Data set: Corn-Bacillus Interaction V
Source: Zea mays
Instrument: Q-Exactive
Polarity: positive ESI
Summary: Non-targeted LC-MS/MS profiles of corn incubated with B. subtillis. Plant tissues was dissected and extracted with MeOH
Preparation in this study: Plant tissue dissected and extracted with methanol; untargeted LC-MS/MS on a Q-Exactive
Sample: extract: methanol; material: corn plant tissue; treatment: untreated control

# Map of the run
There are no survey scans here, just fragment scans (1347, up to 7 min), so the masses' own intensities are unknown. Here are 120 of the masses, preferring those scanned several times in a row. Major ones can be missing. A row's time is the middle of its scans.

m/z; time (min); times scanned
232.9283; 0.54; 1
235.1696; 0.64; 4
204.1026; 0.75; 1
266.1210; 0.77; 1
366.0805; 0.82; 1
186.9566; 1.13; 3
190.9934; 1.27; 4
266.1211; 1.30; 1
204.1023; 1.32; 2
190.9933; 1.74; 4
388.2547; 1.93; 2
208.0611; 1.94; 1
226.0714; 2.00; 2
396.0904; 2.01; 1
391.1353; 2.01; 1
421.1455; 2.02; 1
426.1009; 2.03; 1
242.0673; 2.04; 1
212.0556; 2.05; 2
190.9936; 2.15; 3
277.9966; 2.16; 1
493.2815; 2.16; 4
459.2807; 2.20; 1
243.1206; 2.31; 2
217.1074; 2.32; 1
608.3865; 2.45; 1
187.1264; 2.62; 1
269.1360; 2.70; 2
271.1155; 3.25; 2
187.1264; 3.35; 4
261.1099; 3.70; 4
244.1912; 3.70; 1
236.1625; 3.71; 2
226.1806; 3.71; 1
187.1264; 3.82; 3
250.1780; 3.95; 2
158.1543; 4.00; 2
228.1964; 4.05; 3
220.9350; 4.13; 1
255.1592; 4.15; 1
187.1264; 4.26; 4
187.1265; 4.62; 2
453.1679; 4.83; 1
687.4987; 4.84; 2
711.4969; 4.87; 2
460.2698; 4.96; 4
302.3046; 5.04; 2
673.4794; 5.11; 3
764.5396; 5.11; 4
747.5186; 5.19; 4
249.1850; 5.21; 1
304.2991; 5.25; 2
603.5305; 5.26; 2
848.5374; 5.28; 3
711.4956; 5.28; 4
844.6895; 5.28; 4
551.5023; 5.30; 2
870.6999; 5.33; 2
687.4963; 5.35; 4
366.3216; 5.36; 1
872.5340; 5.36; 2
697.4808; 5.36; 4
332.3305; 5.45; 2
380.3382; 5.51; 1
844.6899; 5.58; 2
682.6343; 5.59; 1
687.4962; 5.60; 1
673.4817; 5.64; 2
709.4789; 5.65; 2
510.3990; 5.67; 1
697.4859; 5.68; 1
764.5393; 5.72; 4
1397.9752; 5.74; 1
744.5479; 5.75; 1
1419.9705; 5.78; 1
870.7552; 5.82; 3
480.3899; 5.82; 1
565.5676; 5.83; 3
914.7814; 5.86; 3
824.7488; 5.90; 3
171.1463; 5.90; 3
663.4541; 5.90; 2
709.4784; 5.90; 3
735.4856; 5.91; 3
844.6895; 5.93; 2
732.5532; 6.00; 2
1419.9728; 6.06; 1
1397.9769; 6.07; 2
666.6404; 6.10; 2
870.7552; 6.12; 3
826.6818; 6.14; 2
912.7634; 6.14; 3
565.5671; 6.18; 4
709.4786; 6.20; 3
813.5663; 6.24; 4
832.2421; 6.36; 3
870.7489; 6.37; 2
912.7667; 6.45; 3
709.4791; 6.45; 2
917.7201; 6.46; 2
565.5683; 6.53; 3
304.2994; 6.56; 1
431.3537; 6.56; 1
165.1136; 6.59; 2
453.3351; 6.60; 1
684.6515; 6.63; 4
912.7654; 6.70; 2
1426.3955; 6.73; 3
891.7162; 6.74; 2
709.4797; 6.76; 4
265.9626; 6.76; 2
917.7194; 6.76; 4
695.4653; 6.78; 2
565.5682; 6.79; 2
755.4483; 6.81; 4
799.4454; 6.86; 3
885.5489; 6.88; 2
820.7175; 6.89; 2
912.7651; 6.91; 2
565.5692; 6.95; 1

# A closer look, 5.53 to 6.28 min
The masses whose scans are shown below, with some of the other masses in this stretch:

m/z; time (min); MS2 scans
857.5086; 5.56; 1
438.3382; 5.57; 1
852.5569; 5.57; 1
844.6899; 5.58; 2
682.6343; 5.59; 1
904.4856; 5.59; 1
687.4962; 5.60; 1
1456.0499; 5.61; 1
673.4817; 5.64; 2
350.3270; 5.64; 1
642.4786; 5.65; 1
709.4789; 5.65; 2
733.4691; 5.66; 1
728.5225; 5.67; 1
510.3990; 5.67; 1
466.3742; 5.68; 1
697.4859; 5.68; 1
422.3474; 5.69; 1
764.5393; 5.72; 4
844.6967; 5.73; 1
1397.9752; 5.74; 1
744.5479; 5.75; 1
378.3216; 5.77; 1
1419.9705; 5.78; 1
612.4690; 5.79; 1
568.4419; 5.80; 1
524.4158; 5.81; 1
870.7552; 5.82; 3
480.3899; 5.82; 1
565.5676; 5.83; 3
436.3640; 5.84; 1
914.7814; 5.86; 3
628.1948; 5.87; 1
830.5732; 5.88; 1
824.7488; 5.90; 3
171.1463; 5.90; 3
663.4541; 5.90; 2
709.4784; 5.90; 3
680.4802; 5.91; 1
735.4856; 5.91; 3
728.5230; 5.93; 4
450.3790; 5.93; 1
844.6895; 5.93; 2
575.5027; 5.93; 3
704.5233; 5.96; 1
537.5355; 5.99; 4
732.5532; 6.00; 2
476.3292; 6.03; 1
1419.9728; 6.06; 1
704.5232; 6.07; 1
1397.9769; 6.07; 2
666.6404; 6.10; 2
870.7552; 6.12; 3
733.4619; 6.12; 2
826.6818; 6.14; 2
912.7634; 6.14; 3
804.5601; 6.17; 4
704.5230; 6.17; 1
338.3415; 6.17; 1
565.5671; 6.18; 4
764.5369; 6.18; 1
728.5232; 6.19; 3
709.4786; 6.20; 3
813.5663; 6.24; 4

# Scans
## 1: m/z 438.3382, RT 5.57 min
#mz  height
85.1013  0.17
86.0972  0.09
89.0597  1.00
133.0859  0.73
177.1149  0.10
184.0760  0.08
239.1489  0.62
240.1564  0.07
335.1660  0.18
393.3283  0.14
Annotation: Fragments with one fitting formula: 89.0597 C4H9O2+, 86.0972 C5H12N+, 85.1013 C6H13+. Often a marker: 89.0597 (polyethylene glycol unit); isomers are possible.

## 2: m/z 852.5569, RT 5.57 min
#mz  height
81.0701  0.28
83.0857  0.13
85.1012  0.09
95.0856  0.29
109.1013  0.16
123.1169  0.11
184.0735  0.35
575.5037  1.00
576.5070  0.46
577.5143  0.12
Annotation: Tentative composition C43H83NO13P+. This scan alone may not settle the call.
Peaks: 81.0701 C6H9+ | 83.0857 C6H11+ | 85.1012 C6H13+ | 95.0856 C7H11+ | 109.1013 C8H13+ | 123.1169 C9H15+ | 184.0735 C5H15NO4P+ | 575.5037 C37H67O4+

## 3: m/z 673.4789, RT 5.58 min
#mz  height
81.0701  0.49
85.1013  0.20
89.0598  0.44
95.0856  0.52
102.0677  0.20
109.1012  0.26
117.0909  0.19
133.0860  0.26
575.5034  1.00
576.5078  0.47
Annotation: Tentatively the lipid PA 34:2 (C37H69O8P, [M+H]+).
Peaks: 81.0701 C6H9+ | 85.1013 C6H13+ | 95.0856 C7H11+ | 109.1012 C8H13+ | 117.0909 C6H13O2+ | 575.5034 C37H67O4+

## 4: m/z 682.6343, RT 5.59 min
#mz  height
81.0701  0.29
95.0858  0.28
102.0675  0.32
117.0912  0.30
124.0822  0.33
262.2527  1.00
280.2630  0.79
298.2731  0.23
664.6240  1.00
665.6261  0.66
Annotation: Tentatively the lipid Cer 42:1;O4 (C42H83NO5, [M+H]+).
Peaks: 81.0701 C6H9+ | 95.0858 C7H11+ | 117.0912 C6H13O2+ | 262.2527 C18H32N+ | 280.2630 C18H34NO+ | 298.2731 C18H36NO2+ | 664.6240 C42H82NO4+

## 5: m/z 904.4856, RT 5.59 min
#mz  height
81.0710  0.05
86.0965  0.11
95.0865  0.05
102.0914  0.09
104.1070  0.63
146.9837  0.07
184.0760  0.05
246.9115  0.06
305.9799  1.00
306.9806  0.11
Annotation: Fragments with one fitting formula: 104.1070 C5H14NO+, 95.0865 C7H11+, 86.0965 C5H12N+. Often a marker: 104.1070 (choline); isomers are possible.

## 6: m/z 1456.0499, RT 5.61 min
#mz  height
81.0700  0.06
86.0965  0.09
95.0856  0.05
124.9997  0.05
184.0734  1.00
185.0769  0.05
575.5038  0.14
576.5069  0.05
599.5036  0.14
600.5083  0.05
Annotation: Fragments with one fitting formula: 86.0965 C5H12N+, 81.0700 C6H9+.

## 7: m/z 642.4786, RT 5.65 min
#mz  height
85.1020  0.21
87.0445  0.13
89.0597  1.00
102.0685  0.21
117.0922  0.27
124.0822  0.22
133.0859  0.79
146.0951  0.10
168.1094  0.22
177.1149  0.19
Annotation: Likely formula C32H64O11 ([M+NH4]+, ion C32H68NO11+).
Peaks: 85.1020 C6H13+ | 87.0445 C4H7O2+ | 89.0597 C4H9O2+ | 133.0859 C6H13O3+ | 177.1149 C11H15NO+•
Candidates, with the chance of each: CCCCCCCCCCCCOCCOCCOCCOCCOCCOCCOCCOCCOCCC(=O)OC as [M+NH4]+, p=0.28 | CCCCCCCCCCCCOCCOCCOCCOCCOCCOCCOCCOCCOCCOC(C)=O as [M+NH4]+, p=0.19 | CCCCCCCCCCOCCOCCOCCOCCOCCOCCOCCOCCOCCOCCOCCN as [M+H]+, p=0.06 | CCCCCCCCCCCCCC(=O)OCCOCCOCCOCCOCCOCCOCCOCCOCCO as [M+NH4]+, p=0.04 | other, p=0.43

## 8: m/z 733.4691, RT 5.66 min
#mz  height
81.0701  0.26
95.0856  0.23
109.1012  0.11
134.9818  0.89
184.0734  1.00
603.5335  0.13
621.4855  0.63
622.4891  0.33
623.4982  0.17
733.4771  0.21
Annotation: Fragments with one fitting formula: 109.1012 C8H13+, 95.0856 C7H11+, 81.0701 C6H9+.

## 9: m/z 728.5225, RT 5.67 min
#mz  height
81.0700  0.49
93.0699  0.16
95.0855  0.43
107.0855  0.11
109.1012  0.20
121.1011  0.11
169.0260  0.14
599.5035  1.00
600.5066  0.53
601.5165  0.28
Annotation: [M+NH4]+ of C40H71O8P; probably CCCCCC=CCC=CCCCCCCCC(=O)OCC(COP(=O)(O)OC)OC(=O)CCCCCCCC=CCC=CCCCCC or a near isomer.
Peaks: 81.0700 C6H9+ | 93.0699 C7H9+ | 95.0855 C7H11+ | 107.0855 C8H11+ | 109.1012 C8H13+ | 121.1011 C9H13+ | 169.0260 C4H10O5P+ | 599.5035 C39H67O4+ | 601.5165 C39H69O4+

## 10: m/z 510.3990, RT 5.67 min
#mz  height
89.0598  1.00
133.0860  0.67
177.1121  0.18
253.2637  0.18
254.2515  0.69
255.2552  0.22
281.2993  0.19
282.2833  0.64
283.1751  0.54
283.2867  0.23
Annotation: Tentative composition C26H56NO8+.
Peaks: 89.0598 C4H9O2+ | 133.0860 C6H13O3+ | 177.1121 C8H17O4+ | 283.1751 C12H27O7+

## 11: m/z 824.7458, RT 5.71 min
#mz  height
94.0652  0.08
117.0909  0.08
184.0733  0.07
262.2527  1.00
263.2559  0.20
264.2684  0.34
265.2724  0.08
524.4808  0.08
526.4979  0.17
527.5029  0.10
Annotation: Fragments with one fitting formula: 94.0652 C6H8N+.

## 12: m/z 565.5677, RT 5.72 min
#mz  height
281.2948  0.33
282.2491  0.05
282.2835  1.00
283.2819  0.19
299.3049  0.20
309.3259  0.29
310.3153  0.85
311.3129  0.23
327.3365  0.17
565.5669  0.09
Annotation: The ion is C36H73N2O2+. This scan alone may not settle the call. Much of the strong signal is not assigned to this ion.

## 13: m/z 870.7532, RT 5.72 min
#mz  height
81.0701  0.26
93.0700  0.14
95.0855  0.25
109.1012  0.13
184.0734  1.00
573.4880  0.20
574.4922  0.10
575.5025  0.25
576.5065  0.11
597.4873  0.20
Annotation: Level 3: TG 52:5 | C55H96O6 | [M+NH4]+.
Peaks: 81.0701 C6H9+ | 93.0700 C7H9+ | 95.0855 C7H11+ | 109.1012 C8H13+ | 573.4880 C37H65O4+ | 575.5025 C37H67O4+ | 597.4873 C39H65O4+

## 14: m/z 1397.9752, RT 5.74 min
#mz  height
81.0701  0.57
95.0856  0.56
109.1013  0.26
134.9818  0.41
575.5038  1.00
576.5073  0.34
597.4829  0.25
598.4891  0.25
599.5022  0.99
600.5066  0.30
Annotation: Fragments with one fitting formula: 109.1013 C8H13+, 95.0856 C7H11+, 81.0701 C6H9+.

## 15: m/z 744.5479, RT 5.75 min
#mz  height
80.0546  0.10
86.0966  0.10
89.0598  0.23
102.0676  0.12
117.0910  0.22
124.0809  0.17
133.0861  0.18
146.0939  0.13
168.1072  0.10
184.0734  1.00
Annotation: Fragments with one fitting formula: 89.0598 C4H9O2+, 86.0966 C5H12N+. Often a marker: 89.0598 (polyethylene glycol unit); isomers are possible.

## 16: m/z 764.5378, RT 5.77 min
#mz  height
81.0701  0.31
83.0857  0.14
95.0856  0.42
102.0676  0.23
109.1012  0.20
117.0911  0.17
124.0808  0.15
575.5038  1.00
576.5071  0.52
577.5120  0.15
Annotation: Fragments with one fitting formula: 109.1012 C8H13+, 95.0856 C7H11+, 83.0857 C6H11+, 81.0701 C6H9+.

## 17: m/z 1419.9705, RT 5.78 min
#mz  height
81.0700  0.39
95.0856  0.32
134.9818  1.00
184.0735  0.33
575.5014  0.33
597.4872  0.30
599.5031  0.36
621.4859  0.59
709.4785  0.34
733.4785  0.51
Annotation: Fragments with one fitting formula: 95.0856 C7H11+, 81.0700 C6H9+.

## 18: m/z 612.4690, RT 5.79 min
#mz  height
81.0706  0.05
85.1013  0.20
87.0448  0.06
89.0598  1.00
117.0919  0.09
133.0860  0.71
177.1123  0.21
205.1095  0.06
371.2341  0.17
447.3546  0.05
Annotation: Likely formula C31H62O10 ([M+NH4]+, ion C31H66NO10+).
Peaks: 81.0706 C6H9+ | 85.1013 C6H13+ | 87.0448 C4H7O2+ | 89.0598 C4H9O2+ | 117.0919 C6H13O2+ | 133.0860 C6H13O3+ | 177.1123 C8H17O4+

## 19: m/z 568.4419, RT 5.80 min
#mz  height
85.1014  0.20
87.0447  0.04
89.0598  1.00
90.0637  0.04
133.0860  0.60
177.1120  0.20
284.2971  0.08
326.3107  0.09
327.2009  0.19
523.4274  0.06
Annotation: Tentative composition C29H62NO9+.
Peaks: 85.1014 C6H13+ | 87.0447 C4H7O2+ | 89.0598 C4H9O2+ | 133.0860 C6H13O3+ | 177.1120 C8H17O4+ | 327.2009 C14H31O8+

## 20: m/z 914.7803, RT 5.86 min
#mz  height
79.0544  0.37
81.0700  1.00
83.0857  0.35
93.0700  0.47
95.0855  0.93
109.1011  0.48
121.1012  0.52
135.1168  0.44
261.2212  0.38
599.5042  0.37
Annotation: The ion is C57H104NO7+. Another ion of the same compound would help confirm this.
Peaks: 79.0544 C6H7+ | 81.0700 C6H9+ | 83.0857 C6H11+ | 93.0700 C7H9+ | 95.0855 C7H11+ | 109.1011 C8H13+ | 121.1012 C9H13+ | 135.1168 C10H15+ | 261.2212 C18H29O+ | 599.5042 C39H67O4+

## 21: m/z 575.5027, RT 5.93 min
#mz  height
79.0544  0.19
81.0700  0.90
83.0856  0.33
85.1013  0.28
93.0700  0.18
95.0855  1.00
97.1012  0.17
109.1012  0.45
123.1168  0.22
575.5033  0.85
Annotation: Ranked ion formulas (unconfirmed): C37H67O4+ 0.76. If C37H67O4+: fragment formulas: 123.1168 C9H15+, 109.1012 C8H13+, 97.1012 C7H13+, 95.0855 C7H11+, 93.0700 C7H9+, 85.1013 C6H13+, 83.0856 C6H11+, 81.0700 C6H9+, 79.0544 C6H7+.

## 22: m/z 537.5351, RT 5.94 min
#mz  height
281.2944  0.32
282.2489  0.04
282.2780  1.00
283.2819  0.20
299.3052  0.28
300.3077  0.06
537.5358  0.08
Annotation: Tentatively N-[2-(hexadecanoylamino)ethyl]hexadecanamide, CCCCCCCCCCCCCCCC(=O)NCCNC(=O)CCCCCCCCCCCCCCC or a related isomer (C34H68N2O2, [M+H]+). Class: Fatty Acyls.
Peaks: 281.2944 C18H37N2+ | 282.2780 C18H36NO+ | 299.3052 C18H39N2O+ | 537.5358 C34H69N2O2+ precursor

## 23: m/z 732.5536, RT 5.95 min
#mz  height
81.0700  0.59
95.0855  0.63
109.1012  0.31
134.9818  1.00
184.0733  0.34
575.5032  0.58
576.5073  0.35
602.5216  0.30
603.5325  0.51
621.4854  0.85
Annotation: Tentative composition C40H79NO8P+.
Peaks: 81.0700 C6H9+ | 95.0855 C7H11+ | 109.1012 C8H13+ | 184.0733 C5H15NO4P+ | 575.5032 C37H67O4+ | 603.5325 C39H71O4+ | 621.4854 C34H70O7P+

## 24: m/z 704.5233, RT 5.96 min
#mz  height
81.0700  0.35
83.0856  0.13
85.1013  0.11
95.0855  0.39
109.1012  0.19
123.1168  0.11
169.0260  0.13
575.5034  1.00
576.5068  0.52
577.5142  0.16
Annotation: Likely formula C38H71O8P ([M+NH4]+, ion C38H75NO8P+). Class: Glycerophospholipids.
Peaks: 81.0700 C6H9+ | 83.0856 C6H11+ | 85.1013 C6H13+ | 95.0855 C7H11+ | 109.1012 C8H13+ | 123.1168 C9H15+ | 169.0260 C4H10O5P+ | 575.5034 C37H67O4+

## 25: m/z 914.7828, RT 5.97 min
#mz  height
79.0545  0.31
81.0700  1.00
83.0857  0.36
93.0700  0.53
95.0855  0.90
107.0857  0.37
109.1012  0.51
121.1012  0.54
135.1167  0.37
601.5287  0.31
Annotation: Tentative composition C57H104NO7+. Another ion of the same compound would help confirm this.
Peaks: 79.0545 C6H7+ | 81.0700 C6H9+ | 83.0857 C6H11+ | 93.0700 C7H9+ | 95.0855 C7H11+ | 107.0857 C8H11+ | 109.1012 C8H13+ | 121.1012 C9H13+ | 135.1167 C10H15+

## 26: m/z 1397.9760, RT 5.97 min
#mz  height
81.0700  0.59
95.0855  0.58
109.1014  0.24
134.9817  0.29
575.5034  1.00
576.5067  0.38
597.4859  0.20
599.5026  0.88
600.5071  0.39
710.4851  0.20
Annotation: Fragments with one fitting formula: 109.1014 C8H13+, 95.0855 C7H11+, 81.0700 C6H9+.

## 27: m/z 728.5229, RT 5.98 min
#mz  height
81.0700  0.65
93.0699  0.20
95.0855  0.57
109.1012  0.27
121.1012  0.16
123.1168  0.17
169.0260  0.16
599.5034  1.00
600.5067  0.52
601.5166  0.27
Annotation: Tentative composition C40H75NO8P+.
Peaks: 81.0700 C6H9+ | 93.0699 C7H9+ | 95.0855 C7H11+ | 109.1012 C8H13+ | 121.1012 C9H13+ | 123.1168 C9H15+ | 169.0260 C4H10O5P+ | 599.5034 C39H67O4+ | 601.5166 C39H69O4+

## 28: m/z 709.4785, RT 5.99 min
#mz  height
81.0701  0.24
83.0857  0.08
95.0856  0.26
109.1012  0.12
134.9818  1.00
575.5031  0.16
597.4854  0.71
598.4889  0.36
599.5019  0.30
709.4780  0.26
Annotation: Likely formula C38H71O8P ([M+Na]+, ion C38H71NaO8P+). Class: Glycerophospholipids.
Peaks: 81.0701 C6H9+ | 83.0857 C6H11+ | 95.0856 C7H11+ | 109.1012 C8H13+ | 134.9818 CH5NaO4P+ | 599.5019 C37H68NaO4+ | 709.4780 C38H71NaO8P+ precursor
Candidates for C38H71O8P [M+Na]+, with the chance of each: CCCCCC=CCC=CCCCCCCCC(=O)OC(COC(=O)CCCCCCCCCCCCCCC)COP(=O)(O)OC, p=0.21 | CCCC=CCC=CCCCCCCCC(=O)OC(COC(=O)CCCCCCCCCCCCCCCCC)COP(=O)(O)OC, p=0.04 | CCCCCC=CCC=CCCCCCCCCCC(=O)OC(COC(=O)CCCCCCCCCCCCC)COP(=O)(O)OC, p=0.03 | CCCCCCC=CCC=CCCCCCCCC(=O)OC(COC(=O)CCCCCCCCCCCCCC)COP(=O)(O)OC, p=0.03 | other, p=0.69

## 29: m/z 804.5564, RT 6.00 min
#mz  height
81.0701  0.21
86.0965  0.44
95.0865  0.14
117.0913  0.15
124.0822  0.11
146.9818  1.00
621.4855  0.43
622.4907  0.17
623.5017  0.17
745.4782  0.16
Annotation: Tentative composition C44H80NNaO8P+. This scan alone may not settle the call.
Peaks: 81.0701 C6H9+ | 86.0965 C5H12N+ | 95.0865 C7H11+ | 117.0913 C6H13O2+ | 146.9818 C2H5NaO4P+ | 745.4782 C41H71NaO8P+

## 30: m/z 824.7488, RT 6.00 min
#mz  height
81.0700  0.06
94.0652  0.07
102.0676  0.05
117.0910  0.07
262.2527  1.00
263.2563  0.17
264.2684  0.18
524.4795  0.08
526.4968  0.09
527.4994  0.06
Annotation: Fragments with one fitting formula: 94.0652 C6H8N+, 81.0700 C6H9+.

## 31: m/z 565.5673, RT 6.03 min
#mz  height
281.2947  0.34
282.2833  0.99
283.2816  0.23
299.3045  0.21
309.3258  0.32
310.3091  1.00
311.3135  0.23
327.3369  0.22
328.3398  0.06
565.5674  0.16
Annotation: [M+H]+ of C36H72N2O2; probably N-[2-(hexadecanoylamino)ethyl]octadecanamide, CCCCCCCCCCCCCCCCCC(=O)NCCNC(=O)CCCCCCCCCCCCCCC or a near isomer. Class: Fatty Acyls.
Peaks: 281.2947 C18H37N2+ | 299.3045 C18H39N2O+ | 309.3258 C20H41N2+ | 310.3091 C20H40NO+ | 327.3369 C20H43N2O+ | 565.5674 C36H73N2O2+ precursor

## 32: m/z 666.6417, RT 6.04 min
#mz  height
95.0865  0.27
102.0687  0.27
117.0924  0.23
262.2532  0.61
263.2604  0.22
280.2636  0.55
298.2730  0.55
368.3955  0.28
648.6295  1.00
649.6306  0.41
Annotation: Likely formula C42H83NO4 ([M+H]+, ion C42H84NO4+).
Peaks: 95.0865 C7H11+ | 262.2532 C18H32N+ | 280.2636 C18H34NO+ | 298.2730 C18H36NO2+ | 648.6295 C42H82NO3+

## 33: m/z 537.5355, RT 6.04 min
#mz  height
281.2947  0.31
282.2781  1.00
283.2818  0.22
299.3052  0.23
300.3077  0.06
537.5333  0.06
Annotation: Tentatively N-[2-(hexadecanoylamino)ethyl]hexadecanamide, CCCCCCCCCCCCCCCC(=O)NCCNC(=O)CCCCCCCCCCCCCCC or a related isomer (C34H68N2O2, [M+H]+). Class: Fatty Acyls.
Peaks: 281.2947 C18H37N2+ | 282.2781 C18H36NO+ | 299.3052 C18H39N2O+ | 537.5333 C34H69N2O2+ precursor

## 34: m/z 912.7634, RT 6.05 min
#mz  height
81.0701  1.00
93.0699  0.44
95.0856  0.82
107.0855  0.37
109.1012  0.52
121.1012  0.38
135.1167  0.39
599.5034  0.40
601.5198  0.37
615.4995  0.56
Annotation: Tentative composition C57H102NO7+.
Peaks: 81.0701 C6H9+ | 93.0699 C7H9+ | 95.0856 C7H11+ | 107.0855 C8H11+ | 109.1012 C8H13+ | 121.1012 C9H13+ | 135.1167 C10H15+ | 599.5034 C39H67O4+ | 601.5198 C39H69O4+ | 615.4995 C39H67O5+

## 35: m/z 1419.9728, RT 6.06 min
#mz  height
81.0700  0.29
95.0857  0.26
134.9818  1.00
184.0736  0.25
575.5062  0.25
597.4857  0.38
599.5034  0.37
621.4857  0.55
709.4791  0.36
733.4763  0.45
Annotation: Fragments with one fitting formula: 95.0857 C7H11+, 81.0700 C6H9+.

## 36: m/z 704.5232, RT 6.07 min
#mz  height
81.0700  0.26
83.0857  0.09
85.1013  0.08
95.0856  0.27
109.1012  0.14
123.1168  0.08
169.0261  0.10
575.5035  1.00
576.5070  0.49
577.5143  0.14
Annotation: Likely formula C38H71O8P ([M+NH4]+, ion C38H75NO8P+). Class: Glycerophospholipids.
Peaks: 81.0700 C6H9+ | 83.0857 C6H11+ | 85.1013 C6H13+ | 95.0856 C7H11+ | 109.1012 C8H13+ | 123.1168 C9H15+ | 169.0261 C4H10O5P+ | 575.5035 C37H67O4+

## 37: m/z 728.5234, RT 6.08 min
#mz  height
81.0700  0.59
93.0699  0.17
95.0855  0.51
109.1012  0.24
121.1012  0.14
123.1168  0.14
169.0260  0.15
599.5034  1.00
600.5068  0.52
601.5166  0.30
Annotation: Tentative composition C40H75NO8P+.
Peaks: 81.0700 C6H9+ | 93.0699 C7H9+ | 95.0855 C7H11+ | 109.1012 C8H13+ | 121.1012 C9H13+ | 123.1168 C9H15+ | 169.0260 C4H10O5P+ | 599.5034 C39H67O4+ | 601.5166 C39H69O4+

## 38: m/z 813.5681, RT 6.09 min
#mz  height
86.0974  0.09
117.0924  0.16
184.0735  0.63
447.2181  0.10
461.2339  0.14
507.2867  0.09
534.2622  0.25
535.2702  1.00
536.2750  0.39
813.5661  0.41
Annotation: Fragments with one fitting formula: 86.0974 C5H12N+.

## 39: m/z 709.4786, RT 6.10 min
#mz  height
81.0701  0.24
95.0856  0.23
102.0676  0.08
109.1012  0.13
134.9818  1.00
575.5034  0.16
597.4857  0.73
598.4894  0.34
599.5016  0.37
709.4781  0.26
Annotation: Likely formula C38H71O8P ([M+Na]+, ion C38H71NaO8P+). Class: Glycerophospholipids.
Peaks: 81.0701 C6H9+ | 95.0856 C7H11+ | 109.1012 C8H13+ | 134.9818 CH5NaO4P+ | 599.5016 C37H68NaO4+ | 709.4781 C38H71NaO8P+ precursor
Candidates for C38H71O8P [M+Na]+, with the chance of each: CCCCCC=CCC=CCCCCCCCC(=O)OC(COC(=O)CCCCCCCCCCCCCCC)COP(=O)(O)OC, p=0.21 | CCCC=CCC=CCCCCCCCC(=O)OC(COC(=O)CCCCCCCCCCCCCCCCC)COP(=O)(O)OC, p=0.04 | CCCCCC=CCC=CCCCCCCCCCC(=O)OC(COC(=O)CCCCCCCCCCCCC)COP(=O)(O)OC, p=0.03 | CCCCCCC=CCC=CCCCCCCCC(=O)OC(COC(=O)CCCCCCCCCCCCCC)COP(=O)(O)OC, p=0.03 | other, p=0.69

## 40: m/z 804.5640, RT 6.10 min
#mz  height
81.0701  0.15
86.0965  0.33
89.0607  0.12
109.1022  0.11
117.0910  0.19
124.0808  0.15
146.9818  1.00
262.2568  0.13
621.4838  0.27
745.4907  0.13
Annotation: Neutral losses: C3H9N to 745.4907. Fragments with one fitting formula: 109.1022 C8H13+, 89.0607 C4H9O2+, 86.0965 C5H12N+, 81.0701 C6H9+.

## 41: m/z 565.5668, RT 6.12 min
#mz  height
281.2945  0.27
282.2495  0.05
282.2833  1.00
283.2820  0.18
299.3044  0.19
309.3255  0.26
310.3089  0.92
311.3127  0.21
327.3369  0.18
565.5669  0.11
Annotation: The ion is C36H73N2O2+. Class: Fatty Acyls. This scan alone may not settle the call.
Peaks: 281.2945 C18H37N2+ | 299.3044 C18H39N2O+ | 309.3255 C20H41N2+ | 310.3089 C20H40NO+ | 327.3369 C20H43N2O+ | 565.5669 C36H73N2O2+ precursor

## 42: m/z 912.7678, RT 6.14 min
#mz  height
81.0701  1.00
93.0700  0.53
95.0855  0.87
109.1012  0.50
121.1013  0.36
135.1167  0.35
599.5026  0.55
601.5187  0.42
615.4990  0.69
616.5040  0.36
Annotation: Tentative composition C57H102NO7+.
Peaks: 81.0701 C6H9+ | 93.0700 C7H9+ | 95.0855 C7H11+ | 109.1012 C8H13+ | 121.1013 C9H13+ | 135.1167 C10H15+ | 599.5026 C39H67O4+ | 601.5187 C39H69O4+ | 615.4990 C39H67O5+ | 616.5040 C39H68O5+•

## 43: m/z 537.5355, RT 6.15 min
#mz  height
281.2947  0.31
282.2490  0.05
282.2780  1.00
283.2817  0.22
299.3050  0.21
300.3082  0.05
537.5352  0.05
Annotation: Tentatively N-[2-(hexadecanoylamino)ethyl]hexadecanamide, CCCCCCCCCCCCCCCC(=O)NCCNC(=O)CCCCCCCCCCCCCCC or a related isomer (C34H68N2O2, [M+H]+). Class: Fatty Acyls.
Peaks: 281.2947 C18H37N2+ | 282.2780 C18H36NO+ | 299.3050 C18H39N2O+ | 537.5352 C34H69N2O2+ precursor

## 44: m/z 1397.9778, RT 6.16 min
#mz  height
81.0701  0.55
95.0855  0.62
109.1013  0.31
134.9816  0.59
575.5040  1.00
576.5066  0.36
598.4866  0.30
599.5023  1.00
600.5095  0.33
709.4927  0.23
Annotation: Fragments with one fitting formula: 109.1013 C8H13+, 95.0855 C7H11+, 81.0701 C6H9+.

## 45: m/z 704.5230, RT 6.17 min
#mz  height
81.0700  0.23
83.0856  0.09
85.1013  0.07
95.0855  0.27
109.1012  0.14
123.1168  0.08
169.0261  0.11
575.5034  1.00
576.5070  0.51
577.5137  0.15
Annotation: Likely formula C38H71O8P ([M+NH4]+, ion C38H75NO8P+). Class: Glycerophospholipids.
Peaks: 81.0700 C6H9+ | 83.0856 C6H11+ | 85.1013 C6H13+ | 95.0855 C7H11+ | 109.1012 C8H13+ | 123.1168 C9H15+ | 169.0261 C4H10O5P+ | 575.5034 C37H67O4+

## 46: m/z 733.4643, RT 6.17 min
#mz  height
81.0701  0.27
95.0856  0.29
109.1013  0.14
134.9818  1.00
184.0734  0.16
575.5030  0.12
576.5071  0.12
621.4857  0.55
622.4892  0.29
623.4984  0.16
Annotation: Fragments with one fitting formula: 109.1013 C8H13+, 95.0856 C7H11+, 81.0701 C6H9+.

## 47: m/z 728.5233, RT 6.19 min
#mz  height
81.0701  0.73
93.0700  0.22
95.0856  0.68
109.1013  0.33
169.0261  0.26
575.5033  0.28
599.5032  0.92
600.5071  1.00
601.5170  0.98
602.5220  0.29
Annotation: Tentative composition C40H75NO8P+.
Peaks: 81.0701 C6H9+ | 93.0700 C7H9+ | 95.0856 C7H11+ | 109.1013 C8H13+ | 169.0261 C4H10O5P+ | 575.5033 C37H67O4+ | 599.5032 C39H67O4+ | 601.5170 C39H69O4+

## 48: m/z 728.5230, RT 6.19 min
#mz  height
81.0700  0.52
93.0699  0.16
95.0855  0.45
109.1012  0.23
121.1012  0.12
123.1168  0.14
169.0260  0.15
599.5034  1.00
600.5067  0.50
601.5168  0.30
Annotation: [M+NH4]+ of C40H71O8P; probably CCCCCC=CCC=CCCCCCCCC(=O)OCC(COP(=O)(O)OC)OC(=O)CCCCCCCC=CCC=CCCCCC or a near isomer.
Peaks: 81.0700 C6H9+ | 93.0699 C7H9+ | 95.0855 C7H11+ | 109.1012 C8H13+ | 121.1012 C9H13+ | 123.1168 C9H15+ | 169.0260 C4H10O5P+ | 599.5034 C39H67O4+ | 601.5168 C39H69O4+

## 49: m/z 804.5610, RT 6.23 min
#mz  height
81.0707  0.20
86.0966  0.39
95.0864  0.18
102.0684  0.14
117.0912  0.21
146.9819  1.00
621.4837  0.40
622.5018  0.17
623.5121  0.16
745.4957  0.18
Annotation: Fragments with one fitting formula: 95.0864 C7H11+, 86.0966 C5H12N+, 81.0707 C6H9+. Often a marker: 86.0966 (leucine or isoleucine immonium); isomers are possible.

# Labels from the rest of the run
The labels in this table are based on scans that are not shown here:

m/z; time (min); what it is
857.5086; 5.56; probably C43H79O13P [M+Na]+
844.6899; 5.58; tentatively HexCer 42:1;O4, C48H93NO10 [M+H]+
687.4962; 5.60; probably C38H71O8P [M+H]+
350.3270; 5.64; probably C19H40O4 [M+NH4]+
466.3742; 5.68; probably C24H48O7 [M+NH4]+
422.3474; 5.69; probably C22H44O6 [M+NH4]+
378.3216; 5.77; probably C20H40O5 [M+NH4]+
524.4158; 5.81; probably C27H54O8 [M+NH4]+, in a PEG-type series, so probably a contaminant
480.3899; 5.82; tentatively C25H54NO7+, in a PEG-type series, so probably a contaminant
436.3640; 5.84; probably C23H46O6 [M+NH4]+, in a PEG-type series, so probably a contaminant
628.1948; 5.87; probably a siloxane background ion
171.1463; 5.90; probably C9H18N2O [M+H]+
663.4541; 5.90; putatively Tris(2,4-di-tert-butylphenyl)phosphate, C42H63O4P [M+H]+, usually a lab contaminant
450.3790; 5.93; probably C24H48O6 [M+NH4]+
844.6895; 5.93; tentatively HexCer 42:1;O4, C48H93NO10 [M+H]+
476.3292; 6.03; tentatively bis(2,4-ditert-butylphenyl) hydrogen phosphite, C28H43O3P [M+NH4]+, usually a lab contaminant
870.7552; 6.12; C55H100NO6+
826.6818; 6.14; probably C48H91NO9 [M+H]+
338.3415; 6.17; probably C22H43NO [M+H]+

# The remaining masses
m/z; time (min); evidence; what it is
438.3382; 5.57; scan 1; not assigned
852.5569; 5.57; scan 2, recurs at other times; tentatively C43H83NO13P+ (perhaps background, or a peak's tail)
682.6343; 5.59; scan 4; tentatively Cer 42:1;O4, C42H83NO5 [M+H]+
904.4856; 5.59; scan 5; not assigned
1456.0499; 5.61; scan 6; not assigned
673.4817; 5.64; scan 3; tentatively PA 34:2, C37H69O8P [M+H]+
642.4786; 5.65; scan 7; probably C32H64O11 [M+NH4]+
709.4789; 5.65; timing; probably [M+Na]+ of the molecule that gives 687.4962 (C38H71O8P)
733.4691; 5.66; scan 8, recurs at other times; not assigned (perhaps background, or a peak's tail)
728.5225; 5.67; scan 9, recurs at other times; likely CCCCCC=CCC=CCCCCCCCC(=O)OCC(COP(=O)(O)OC)OC(=O)CCCCCCCC=CCC=CCCCCC or an isomer, C40H71O8P [M+NH4]+ (perhaps background, or a peak's tail)
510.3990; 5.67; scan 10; tentatively C26H56NO8+
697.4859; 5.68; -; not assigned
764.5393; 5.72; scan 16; not assigned
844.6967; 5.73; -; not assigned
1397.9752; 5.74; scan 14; not assigned
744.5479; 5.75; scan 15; not assigned
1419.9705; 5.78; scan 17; not assigned
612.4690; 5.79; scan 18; probably C31H62O10 [M+NH4]+, in a PEG-type series, so probably a contaminant
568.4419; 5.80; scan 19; tentatively C29H62NO9+, in a PEG-type series, so probably a contaminant
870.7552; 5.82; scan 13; TG 52:5, C55H96O6 [M+NH4]+
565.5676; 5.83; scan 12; probably C36H73N2O2+ (the spectrum may be mixed)
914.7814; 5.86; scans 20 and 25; probably C57H104NO7+
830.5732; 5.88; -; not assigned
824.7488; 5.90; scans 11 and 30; not assigned
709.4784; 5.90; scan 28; probably C38H71O8P [M+Na]+
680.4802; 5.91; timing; probably [M+NH4]+ of the molecule that gives 663.4541 (putatively Tris(2,4-di-tert-butylphenyl)phosphate), usually a lab contaminant
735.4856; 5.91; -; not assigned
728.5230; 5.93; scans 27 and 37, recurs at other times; tentatively C40H75NO8P+ (perhaps background, or a peak's tail)
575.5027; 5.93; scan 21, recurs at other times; not assigned (perhaps background, or a peak's tail)
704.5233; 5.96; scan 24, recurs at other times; probably C38H71O8P [M+NH4]+ (perhaps background, or a peak's tail)
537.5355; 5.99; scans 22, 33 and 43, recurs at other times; tentatively N-[2-(hexadecanoylamino)ethyl]hexadecanamide or an isomer, C34H68N2O2 [M+H]+, usually a lab contaminant (perhaps background, or a peak's tail)
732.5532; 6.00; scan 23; tentatively C40H79NO8P+
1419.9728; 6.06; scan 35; not assigned
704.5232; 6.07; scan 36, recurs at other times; probably C38H71O8P [M+NH4]+ (perhaps background, or a peak's tail)
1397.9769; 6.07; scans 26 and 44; not assigned
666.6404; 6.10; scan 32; probably C42H83NO4 [M+H]+
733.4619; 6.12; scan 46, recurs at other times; not assigned (perhaps background, or a peak's tail)
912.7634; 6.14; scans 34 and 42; tentatively C57H102NO7+
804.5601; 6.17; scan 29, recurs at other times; tentatively C44H80NNaO8P+ (perhaps background, or a peak's tail)
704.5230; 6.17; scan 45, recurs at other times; probably C38H71O8P [M+NH4]+ (perhaps background, or a peak's tail)
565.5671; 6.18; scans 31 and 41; likely N-[2-(hexadecanoylamino)ethyl]octadecanamide or an isomer, C36H72N2O2 [M+H]+, usually a lab contaminant
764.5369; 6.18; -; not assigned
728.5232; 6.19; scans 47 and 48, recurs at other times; likely CCCCCC=CCC=CCCCCCCCC(=O)OCC(COP(=O)(O)OC)OC(=O)CCCCCCCC=CCC=CCCCCC or an isomer, C40H71O8P [M+NH4]+ (perhaps background, or a peak's tail)
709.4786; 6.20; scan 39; probably C38H71O8P [M+Na]+
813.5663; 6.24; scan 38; not assigned

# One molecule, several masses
- At 5.60 min, 2 masses probably come from one molecule, C38H71O8P: 687.4962 [M+H]+ and 709.4789 [M+Na]+.
- At 5.90 min, 2 masses probably come from one molecule, putatively Tris(2,4-di-tert-butylphenyl)phosphate (C42H63O4P), usually a lab contaminant: 663.4541 [M+H]+ and 680.4802 [M+NH4]+.